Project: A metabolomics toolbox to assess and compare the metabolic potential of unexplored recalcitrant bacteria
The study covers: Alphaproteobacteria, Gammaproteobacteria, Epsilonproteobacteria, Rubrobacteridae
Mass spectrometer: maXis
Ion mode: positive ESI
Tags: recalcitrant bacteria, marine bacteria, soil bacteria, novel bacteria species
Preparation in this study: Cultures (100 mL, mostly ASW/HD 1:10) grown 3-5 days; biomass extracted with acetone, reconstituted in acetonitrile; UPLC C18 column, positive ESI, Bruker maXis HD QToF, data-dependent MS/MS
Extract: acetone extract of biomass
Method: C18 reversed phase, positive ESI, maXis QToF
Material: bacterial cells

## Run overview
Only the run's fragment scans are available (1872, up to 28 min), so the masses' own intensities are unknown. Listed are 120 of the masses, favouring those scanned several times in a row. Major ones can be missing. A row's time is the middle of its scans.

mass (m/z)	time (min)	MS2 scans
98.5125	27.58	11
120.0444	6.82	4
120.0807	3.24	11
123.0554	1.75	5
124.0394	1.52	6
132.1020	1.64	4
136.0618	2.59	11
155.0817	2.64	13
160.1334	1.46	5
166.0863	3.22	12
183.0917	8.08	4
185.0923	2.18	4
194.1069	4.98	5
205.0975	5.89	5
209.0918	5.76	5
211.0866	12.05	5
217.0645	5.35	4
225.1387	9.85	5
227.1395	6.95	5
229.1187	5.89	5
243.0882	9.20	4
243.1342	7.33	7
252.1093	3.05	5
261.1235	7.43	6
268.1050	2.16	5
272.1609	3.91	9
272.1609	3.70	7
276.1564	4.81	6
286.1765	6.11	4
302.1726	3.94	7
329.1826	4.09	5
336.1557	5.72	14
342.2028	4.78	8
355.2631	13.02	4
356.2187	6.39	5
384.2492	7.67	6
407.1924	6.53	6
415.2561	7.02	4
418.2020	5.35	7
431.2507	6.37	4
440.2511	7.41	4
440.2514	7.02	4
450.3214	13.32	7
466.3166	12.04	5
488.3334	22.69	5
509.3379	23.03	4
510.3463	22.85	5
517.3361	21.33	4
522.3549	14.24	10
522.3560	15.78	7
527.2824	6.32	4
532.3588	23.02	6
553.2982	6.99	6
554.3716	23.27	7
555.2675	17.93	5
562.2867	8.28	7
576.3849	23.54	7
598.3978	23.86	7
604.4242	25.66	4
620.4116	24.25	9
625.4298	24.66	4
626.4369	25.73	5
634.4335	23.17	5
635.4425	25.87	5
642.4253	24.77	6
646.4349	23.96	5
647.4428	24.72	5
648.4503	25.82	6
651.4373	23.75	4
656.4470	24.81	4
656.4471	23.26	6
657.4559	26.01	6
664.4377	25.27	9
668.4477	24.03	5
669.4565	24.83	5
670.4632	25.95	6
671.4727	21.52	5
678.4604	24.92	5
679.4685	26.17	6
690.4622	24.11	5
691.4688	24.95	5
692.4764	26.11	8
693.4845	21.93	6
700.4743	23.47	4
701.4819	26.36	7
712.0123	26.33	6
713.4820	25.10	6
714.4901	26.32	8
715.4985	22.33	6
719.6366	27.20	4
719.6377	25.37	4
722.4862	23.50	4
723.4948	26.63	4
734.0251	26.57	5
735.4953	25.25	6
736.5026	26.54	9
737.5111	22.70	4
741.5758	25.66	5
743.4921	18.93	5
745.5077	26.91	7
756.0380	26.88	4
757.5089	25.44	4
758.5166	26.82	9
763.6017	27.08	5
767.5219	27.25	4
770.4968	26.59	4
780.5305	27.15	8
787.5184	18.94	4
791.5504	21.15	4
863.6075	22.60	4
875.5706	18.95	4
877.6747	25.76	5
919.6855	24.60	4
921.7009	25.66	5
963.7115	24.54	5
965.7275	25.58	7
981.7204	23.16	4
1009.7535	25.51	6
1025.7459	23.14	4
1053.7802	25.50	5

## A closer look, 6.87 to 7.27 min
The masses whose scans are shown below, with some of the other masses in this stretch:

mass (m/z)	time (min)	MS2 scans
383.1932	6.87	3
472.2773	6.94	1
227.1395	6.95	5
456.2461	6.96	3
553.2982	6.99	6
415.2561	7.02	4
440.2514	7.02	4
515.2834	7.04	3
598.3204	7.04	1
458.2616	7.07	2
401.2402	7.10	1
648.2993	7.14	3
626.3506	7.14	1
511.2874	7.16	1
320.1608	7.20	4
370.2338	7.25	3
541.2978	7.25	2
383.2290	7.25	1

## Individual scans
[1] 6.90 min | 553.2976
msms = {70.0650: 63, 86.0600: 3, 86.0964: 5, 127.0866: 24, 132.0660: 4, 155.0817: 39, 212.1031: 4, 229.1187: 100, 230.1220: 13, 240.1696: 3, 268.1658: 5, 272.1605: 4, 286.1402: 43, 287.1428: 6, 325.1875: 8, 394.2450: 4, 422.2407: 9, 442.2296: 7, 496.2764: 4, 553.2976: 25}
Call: Ion C25H41N6O8+, likely [M+H]+ of C25H40N6O8; structure open. Likely class: Polypeptides.
Fragment ions: 70.0650: C4H8N+ | 86.0964: C5H12N+ | 127.0866: C6H11N2O+ | 132.0660: C5H10NO3+ | 155.0817: C7H11N2O2+ | 268.1658: C13H22N3O3+ | 286.1402: C12H20N3O5+ | 422.2407: C20H32N5O5+ | 442.2296: C19H32N5O7+ | 496.2764: C23H38N5O7+ | 553.2976: C25H41N6O8+ (precursor)

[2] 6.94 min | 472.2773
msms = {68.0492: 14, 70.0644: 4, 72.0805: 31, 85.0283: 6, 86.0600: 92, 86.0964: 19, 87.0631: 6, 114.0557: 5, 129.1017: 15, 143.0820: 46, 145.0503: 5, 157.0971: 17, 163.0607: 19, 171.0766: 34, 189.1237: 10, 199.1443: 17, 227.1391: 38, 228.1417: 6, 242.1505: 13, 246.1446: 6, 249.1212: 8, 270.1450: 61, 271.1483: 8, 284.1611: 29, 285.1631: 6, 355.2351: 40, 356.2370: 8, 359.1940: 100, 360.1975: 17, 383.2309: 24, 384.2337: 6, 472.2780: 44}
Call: Ion C21H38N5O7+, likely [M+H]+ of C21H37N5O7; structure open. Likely class: Carboxylic acids and derivatives.
Fragment ions: 68.0492: C4H6N+ | 70.0644: C4H8N+ | 72.0805: C4H10N+ | 85.0283: C4H5O2+ | 86.0600: C4H8NO+ | 86.0964: C5H12N+ | 114.0557: C5H8NO2+ | 129.1017: C6H13N2O+ | 143.0820: C6H11N2O2+ | 157.0971: C7H13N2O2+ | 171.0766: C7H11N2O3+ | 189.1237: C8H17N2O3+ | 199.1443: C10H19N2O2+ | 227.1391: C11H19N2O3+ | 242.1505: C11H20N3O3+ | 246.1446: C10H20N3O4+ | 270.1450: C12H20N3O4+ | 284.1611: C13H22N3O4+ | 355.2351: C17H31N4O4+ | 383.2309: C18H31N4O5+ | 472.2780: C21H38N5O7+ (precursor)

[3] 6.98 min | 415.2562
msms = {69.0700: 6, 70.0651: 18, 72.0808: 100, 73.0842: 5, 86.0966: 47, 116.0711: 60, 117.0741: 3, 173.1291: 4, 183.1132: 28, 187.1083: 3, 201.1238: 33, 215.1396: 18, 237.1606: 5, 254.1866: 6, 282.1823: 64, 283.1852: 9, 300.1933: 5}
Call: Ion C19H35N4O6+, likely [M+H]+ of C19H34N4O6; structure open.
Fragment ions: 69.0700: C5H9+ | 70.0651: C4H8N+ | 72.0808: C4H10N+ | 86.0966: C5H12N+ | 116.0711: C5H10NO2+ | 173.1291: C8H17N2O2+ | 183.1132: C9H15N2O2+ | 201.1238: C9H17N2O3+ | 215.1396: C10H19N2O3+ | 237.1606: C13H21N2O2+ | 254.1866: C13H24N3O2+ | 282.1823: C14H24N3O3+
Possible structures for C19H34N4O6 [M+H]+ (probability): 16% CCC(C)C(N)C(=O)NC(CO)C(=O)NC(C(=O)N1CCCC1C(=O)O)C(C)C (in silico) | 84% not listed

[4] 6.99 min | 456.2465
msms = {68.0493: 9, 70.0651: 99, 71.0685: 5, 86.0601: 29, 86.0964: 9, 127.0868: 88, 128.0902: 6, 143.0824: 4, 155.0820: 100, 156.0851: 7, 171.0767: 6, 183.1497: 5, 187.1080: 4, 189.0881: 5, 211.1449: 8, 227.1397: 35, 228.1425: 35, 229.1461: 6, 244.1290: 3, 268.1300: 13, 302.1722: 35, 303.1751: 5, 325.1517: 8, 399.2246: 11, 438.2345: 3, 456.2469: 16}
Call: Ion C20H34N5O7+, likely [M+H]+ of C20H33N5O7; structure open. Likely class: Polypeptides.
Fragment ions: 68.0493: C4H6N+ | 70.0651: C4H8N+ | 86.0601: C4H8NO+ | 86.0964: C5H12N+ | 127.0868: C6H11N2O+ | 155.0820: C7H11N2O2+ | 171.0767: C7H11N2O3+ | 183.1497: C10H19N2O+ | 189.0881: C7H13N2O4+ | 211.1449: C11H19N2O2+ | 227.1397: C11H19N2O3+ | 268.1300: C12H18N3O4+ | 302.1722: C13H24N3O5+ | 325.1517: C14H21N4O5+ | 399.2246: C18H31N4O6+ | 456.2469: C20H34N5O7+ (precursor)
Possible structures for C20H33N5O7 [M+H]+ (probability): 9% CC(C)CC(NC(=O)CNC(=O)C1CC(O)CN1C(=O)C1CCCN1C(=O)CN)C(=O)O (in silico) | 4% CCC(C)C(NC(=O)CNC(=O)C1CC(O)CN1C(=O)C1CCCN1C(=O)CN)C(=O)O (in silico) | 87% not listed

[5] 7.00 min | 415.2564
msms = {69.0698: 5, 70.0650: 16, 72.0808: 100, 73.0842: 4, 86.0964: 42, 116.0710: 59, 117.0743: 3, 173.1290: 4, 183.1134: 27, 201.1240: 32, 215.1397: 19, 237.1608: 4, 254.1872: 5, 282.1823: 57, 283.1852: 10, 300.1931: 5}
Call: Ion C19H35N4O6+, likely [M+H]+ of C19H34N4O6; structure open.
Fragment ions: 69.0698: C5H9+ | 70.0650: C4H8N+ | 72.0808: C4H10N+ | 86.0964: C5H12N+ | 116.0710: C5H10NO2+ | 173.1290: C8H17N2O2+ | 183.1134: C9H15N2O2+ | 201.1240: C9H17N2O3+ | 215.1397: C10H19N2O3+ | 237.1608: C13H21N2O2+ | 254.1872: C13H24N3O2+ | 282.1823: C14H24N3O3+ | 300.1931: C14H26N3O4+
Possible structures for C19H34N4O6 [M+H]+ (probability): 16% CCC(C)C(N)C(=O)NC(CO)C(=O)NC(C(=O)N1CCCC1C(=O)O)C(C)C (in silico) | 84% not listed

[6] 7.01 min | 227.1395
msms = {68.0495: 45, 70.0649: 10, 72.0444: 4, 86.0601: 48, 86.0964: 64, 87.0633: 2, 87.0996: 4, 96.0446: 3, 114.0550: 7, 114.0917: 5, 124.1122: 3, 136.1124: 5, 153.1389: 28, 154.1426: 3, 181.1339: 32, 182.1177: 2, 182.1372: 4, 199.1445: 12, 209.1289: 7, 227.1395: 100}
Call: The ion is C11H19N2O3+. Likely class: Carboxylic acids and derivatives.
Fragment ions: 68.0495: C4H6N+ | 70.0649: C4H8N+ | 72.0444: C3H6NO+ | 86.0601: C4H8NO+ | 86.0964: C5H12N+ | 96.0446: C5H6NO+ | 114.0550: C5H8NO2+ | 114.0917: C6H12NO+ | 124.1122: C8H14N+ | 136.1124: C9H14N+ | 153.1389: C9H17N2+ | 181.1339: C10H17N2O+ | 199.1445: C10H19N2O2+ | 209.1289: C11H17N2O2+ | 227.1395: C11H19N2O3+ (precursor)

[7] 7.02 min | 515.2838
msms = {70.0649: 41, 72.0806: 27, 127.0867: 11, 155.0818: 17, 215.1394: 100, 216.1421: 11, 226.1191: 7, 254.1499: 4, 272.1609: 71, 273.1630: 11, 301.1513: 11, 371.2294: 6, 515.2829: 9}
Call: Small ions: 72.0806 C4H10N+, 70.0649 C4H8N+.

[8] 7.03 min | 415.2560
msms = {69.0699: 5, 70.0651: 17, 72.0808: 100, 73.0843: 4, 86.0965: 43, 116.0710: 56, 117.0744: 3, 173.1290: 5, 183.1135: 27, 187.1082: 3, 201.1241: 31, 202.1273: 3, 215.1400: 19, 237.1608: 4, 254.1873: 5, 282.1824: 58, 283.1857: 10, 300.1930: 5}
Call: Ion C19H35N4O6+, likely [M+H]+ of C19H34N4O6; structure open.
Fragment ions: 69.0699: C5H9+ | 70.0651: C4H8N+ | 72.0808: C4H10N+ | 86.0965: C5H12N+ | 116.0710: C5H10NO2+ | 173.1290: C8H17N2O2+ | 183.1135: C9H15N2O2+ | 201.1241: C9H17N2O3+ | 215.1400: C10H19N2O3+ | 237.1608: C13H21N2O2+ | 254.1873: C13H24N3O2+ | 282.1824: C14H24N3O3+ | 300.1930: C14H26N3O4+
Possible structures for C19H34N4O6 [M+H]+ (probability): 16% CCC(C)C(N)C(=O)NC(CO)C(=O)NC(C(=O)N1CCCC1C(=O)O)C(C)C (in silico) | 84% not listed

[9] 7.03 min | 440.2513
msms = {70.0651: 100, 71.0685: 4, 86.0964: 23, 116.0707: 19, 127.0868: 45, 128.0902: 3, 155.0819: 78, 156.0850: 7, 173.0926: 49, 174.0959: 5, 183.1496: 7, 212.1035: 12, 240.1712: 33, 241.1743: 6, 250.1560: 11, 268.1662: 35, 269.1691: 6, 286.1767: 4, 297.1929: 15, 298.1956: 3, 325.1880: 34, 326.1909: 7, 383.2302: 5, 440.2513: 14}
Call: Tentatively CC(C)CC(NC(=O)C1CCCN1C(=O)CN)C(=O)NCC(=O)N1CCCC1C(=O)O or a related isomer (C20H33N5O6, [M+H]+). Likely class: Polypeptides.
Fragment ions: 70.0651: C4H8N+ | 86.0964: C5H12N+ | 116.0707: C5H10NO2+ | 127.0868: C6H11N2O+ | 155.0819: C7H11N2O2+ | 173.0926: C7H13N2O3+ | 183.1496: C10H19N2O+ | 212.1035: C9H14N3O3+ | 240.1712: C12H22N3O2+ | 250.1560: C13H20N3O2+ | 268.1662: C13H22N3O3+ | 297.1929: C14H25N4O3+ | 325.1880: C15H25N4O4+ | 383.2302: C18H31N4O5+ | 440.2513: C20H34N5O6+ (precursor)

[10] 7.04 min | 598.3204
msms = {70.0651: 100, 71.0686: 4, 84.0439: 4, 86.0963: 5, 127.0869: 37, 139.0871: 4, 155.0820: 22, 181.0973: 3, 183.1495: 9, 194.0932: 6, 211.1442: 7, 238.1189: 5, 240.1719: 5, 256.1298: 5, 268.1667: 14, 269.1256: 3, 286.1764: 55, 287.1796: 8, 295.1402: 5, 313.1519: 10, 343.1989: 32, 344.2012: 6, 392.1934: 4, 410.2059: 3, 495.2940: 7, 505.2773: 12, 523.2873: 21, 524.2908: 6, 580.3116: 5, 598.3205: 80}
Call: Losses from the precursor: C2H5NO2 to 523.2873. Small ions: 70.0651 C4H8N+.

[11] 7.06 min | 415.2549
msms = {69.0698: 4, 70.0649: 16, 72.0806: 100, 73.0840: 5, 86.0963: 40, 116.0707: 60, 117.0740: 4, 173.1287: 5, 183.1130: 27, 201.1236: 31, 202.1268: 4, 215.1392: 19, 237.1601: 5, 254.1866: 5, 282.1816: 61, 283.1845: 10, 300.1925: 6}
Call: Ion C19H35N4O6+, likely [M+H]+ of C19H34N4O6; structure open.
Fragment ions: 70.0649: C4H8N+ | 72.0806: C4H10N+ | 86.0963: C5H12N+ | 116.0707: C5H10NO2+ | 173.1287: C8H17N2O2+ | 183.1130: C9H15N2O2+ | 201.1236: C9H17N2O3+ | 215.1392: C10H19N2O3+ | 237.1601: C13H21N2O2+ | 254.1866: C13H24N3O2+ | 282.1816: C14H24N3O3+ | 300.1925: C14H26N3O4+
Possible structures for C19H34N4O6 [M+H]+ (probability): 16% CCC(C)C(N)C(=O)NC(CO)C(=O)NC(C(=O)N1CCCC1C(=O)O)C(C)C (in silico) | 84% not listed

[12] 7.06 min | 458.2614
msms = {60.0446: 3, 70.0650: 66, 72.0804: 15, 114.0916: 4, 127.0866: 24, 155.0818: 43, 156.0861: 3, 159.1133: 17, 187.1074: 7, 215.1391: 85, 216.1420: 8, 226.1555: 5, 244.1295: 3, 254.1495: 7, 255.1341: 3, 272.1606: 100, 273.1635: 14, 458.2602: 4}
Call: Ion C20H36N5O7+, likely [M+H]+ of C20H35N5O7; structure open. Likely class: Polypeptides.
Fragment ions: 70.0650: C4H8N+ | 72.0804: C4H10N+ | 114.0916: C6H12NO+ | 127.0866: C6H11N2O+ | 155.0818: C7H11N2O2+ | 159.1133: C7H15N2O2+ | 187.1074: C8H15N2O3+ | 215.1391: C10H19N2O3+ | 226.1555: C11H20N3O2+ | 254.1495: C12H20N3O3+ | 272.1606: C12H22N3O4+ | 458.2602: C20H36N5O7+ (precursor)
Possible structures for C20H35N5O7 [M+H]+ (probability): 17% CC(C)C(NC(=O)C1CCCN1C(=O)CNC(=O)C(NC(=O)C(N)CO)C(C)C)C(=O)O (in silico) | 83% not listed

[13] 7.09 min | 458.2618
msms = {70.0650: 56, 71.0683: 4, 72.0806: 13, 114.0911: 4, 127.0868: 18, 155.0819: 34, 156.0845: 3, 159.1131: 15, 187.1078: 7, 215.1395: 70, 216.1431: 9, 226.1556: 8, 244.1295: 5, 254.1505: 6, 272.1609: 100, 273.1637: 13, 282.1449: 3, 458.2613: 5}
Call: Ion C20H36N5O7+, likely [M+H]+ of C20H35N5O7; structure open. Likely class: Polypeptides.
Fragment ions: 70.0650: C4H8N+ | 72.0806: C4H10N+ | 114.0911: C6H12NO+ | 127.0868: C6H11N2O+ | 155.0819: C7H11N2O2+ | 159.1131: C7H15N2O2+ | 187.1078: C8H15N2O3+ | 215.1395: C10H19N2O3+ | 226.1556: C11H20N3O2+ | 244.1295: C10H18N3O4+ | 254.1505: C12H20N3O3+ | 272.1609: C12H22N3O4+ | 458.2613: C20H36N5O7+ (precursor)
Possible structures for C20H35N5O7 [M+H]+ (probability): 17% CC(C)C(NC(=O)C1CCCN1C(=O)CNC(=O)C(NC(=O)C(N)CO)C(C)C)C(=O)O (in silico) | 83% not listed

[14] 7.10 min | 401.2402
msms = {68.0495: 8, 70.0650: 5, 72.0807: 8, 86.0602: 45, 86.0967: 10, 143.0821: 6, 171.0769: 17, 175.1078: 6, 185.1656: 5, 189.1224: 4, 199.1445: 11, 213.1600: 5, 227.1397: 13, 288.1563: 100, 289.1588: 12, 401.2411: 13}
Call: Ion C18H33N4O6+, likely [M+H]+ of C18H32N4O6; structure open.
Fragment ions: 68.0495: C4H6N+ | 70.0650: C4H8N+ | 72.0807: C4H10N+ | 86.0602: C4H8NO+ | 86.0967: C5H12N+ | 143.0821: C6H11N2O2+ | 171.0769: C7H11N2O3+ | 175.1078: C7H15N2O3+ | 185.1656: C10H21N2O+ | 199.1445: C10H19N2O2+ | 213.1600: C11H21N2O2+ | 227.1397: C11H19N2O3+ | 288.1563: C12H22N3O5+ | 401.2411: C18H33N4O6+ (precursor)

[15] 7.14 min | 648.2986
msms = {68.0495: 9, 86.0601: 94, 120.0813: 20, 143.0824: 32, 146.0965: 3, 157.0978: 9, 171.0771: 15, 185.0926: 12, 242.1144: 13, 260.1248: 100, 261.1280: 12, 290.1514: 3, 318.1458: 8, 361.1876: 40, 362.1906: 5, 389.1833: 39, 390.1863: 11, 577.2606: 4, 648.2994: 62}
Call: Ion C29H42N7O10+, likely [M+H]+ of C29H41N7O10; structure open.
Fragment ions: 68.0495: C4H6N+ | 86.0601: C4H8NO+ | 120.0813: C8H10N+ | 143.0824: C6H11N2O2+ | 157.0978: C7H13N2O2+ | 171.0771: C7H11N2O3+ | 185.0926: C8H13N2O3+ | 577.2606: C26H37N6O9+ | 648.2994: C29H42N7O10+ (precursor)

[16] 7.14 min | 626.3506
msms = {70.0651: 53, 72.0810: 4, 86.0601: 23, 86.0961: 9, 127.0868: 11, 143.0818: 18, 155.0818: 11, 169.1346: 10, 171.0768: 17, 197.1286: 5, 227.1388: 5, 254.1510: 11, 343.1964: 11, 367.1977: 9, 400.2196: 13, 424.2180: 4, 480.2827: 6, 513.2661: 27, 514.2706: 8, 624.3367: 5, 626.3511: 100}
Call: Small ions: 169.1346 C9H17N2O+, 86.0961 C5H12N+, 86.0601 C4H8NO+, 72.0810 C4H10N+, 70.0651 C4H8N+.

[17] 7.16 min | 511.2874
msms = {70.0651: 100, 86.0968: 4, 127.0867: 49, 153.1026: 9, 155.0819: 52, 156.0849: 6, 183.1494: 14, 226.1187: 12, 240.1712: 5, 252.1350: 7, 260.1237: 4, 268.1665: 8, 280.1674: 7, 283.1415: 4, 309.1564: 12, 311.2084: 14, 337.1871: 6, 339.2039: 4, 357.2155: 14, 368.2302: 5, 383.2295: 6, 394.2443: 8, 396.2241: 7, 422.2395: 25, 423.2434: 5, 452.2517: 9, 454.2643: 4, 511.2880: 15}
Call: Ion C23H39N6O7+, likely [M+H]+ of C23H38N6O7; structure open.
Fragment ions: 70.0651: C4H8N+ | 127.0867: C6H11N2O+ | 153.1026: C8H13N2O+ | 155.0819: C7H11N2O2+ | 183.1494: C10H19N2O+ | 226.1187: C10H16N3O3+ | 240.1712: C12H22N3O2+ | 252.1350: C12H18N3O3+ | 260.1237: C10H18N3O5+ | 268.1665: C13H22N3O3+ | 309.1564: C14H21N4O4+ | 337.1871: C16H25N4O4+ | 368.2302: C17H30N5O4+ | 383.2295: C18H31N4O5+ | 394.2443: C19H32N5O4+ | 396.2241: C18H30N5O5+ | 422.2395: C20H32N5O5+ | 452.2517: C21H34N5O6+ | 511.2880: C23H39N6O7+ (precursor)

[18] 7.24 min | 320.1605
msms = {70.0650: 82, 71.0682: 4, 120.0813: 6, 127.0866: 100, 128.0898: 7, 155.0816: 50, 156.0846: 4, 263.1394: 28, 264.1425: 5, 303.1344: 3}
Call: Likely Gly-Pro-Phe, NCC(=O)N1CCCC1C(=O)NC(Cc1ccccc1)C(=O)O or a close isomer (C16H21N3O4, [M+H]+). Likely class: Polypeptides.
Fragment ions: 70.0650: C4H8N+ | 120.0813: C8H10N+ | 127.0866: C6H11N2O+ | 155.0816: C7H11N2O2+ | 263.1394: C14H19N2O3+

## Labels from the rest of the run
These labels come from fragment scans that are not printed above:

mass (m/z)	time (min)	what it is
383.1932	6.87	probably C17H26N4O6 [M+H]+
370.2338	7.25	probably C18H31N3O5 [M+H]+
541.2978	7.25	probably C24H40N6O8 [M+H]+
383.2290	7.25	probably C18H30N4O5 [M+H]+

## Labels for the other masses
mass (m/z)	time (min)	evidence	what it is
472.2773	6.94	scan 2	probably C21H37N5O7 [M+H]+
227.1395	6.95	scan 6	C11H19N2O3+
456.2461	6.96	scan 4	probably C20H33N5O7 [M+H]+
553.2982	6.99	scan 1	probably C25H40N6O8 [M+H]+
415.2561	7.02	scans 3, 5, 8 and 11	probably C19H34N4O6 [M+H]+
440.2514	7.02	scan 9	tentatively CC(C)CC(NC(=O)C1CCCN1C(=O)CN)C(=O)NCC(=O)N1CCCC1C(=O)O or an isomer, C20H33N5O6 [M+H]+
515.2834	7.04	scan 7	not assigned
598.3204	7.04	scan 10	not assigned
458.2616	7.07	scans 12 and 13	probably C20H35N5O7 [M+H]+
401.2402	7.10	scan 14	probably C18H32N4O6 [M+H]+
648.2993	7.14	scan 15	probably C29H41N7O10 [M+H]+
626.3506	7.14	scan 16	not assigned
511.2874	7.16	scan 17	probably C23H38N6O7 [M+H]+
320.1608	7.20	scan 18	likely Gly-Pro-Phe or an isomer, C16H21N3O4 [M+H]+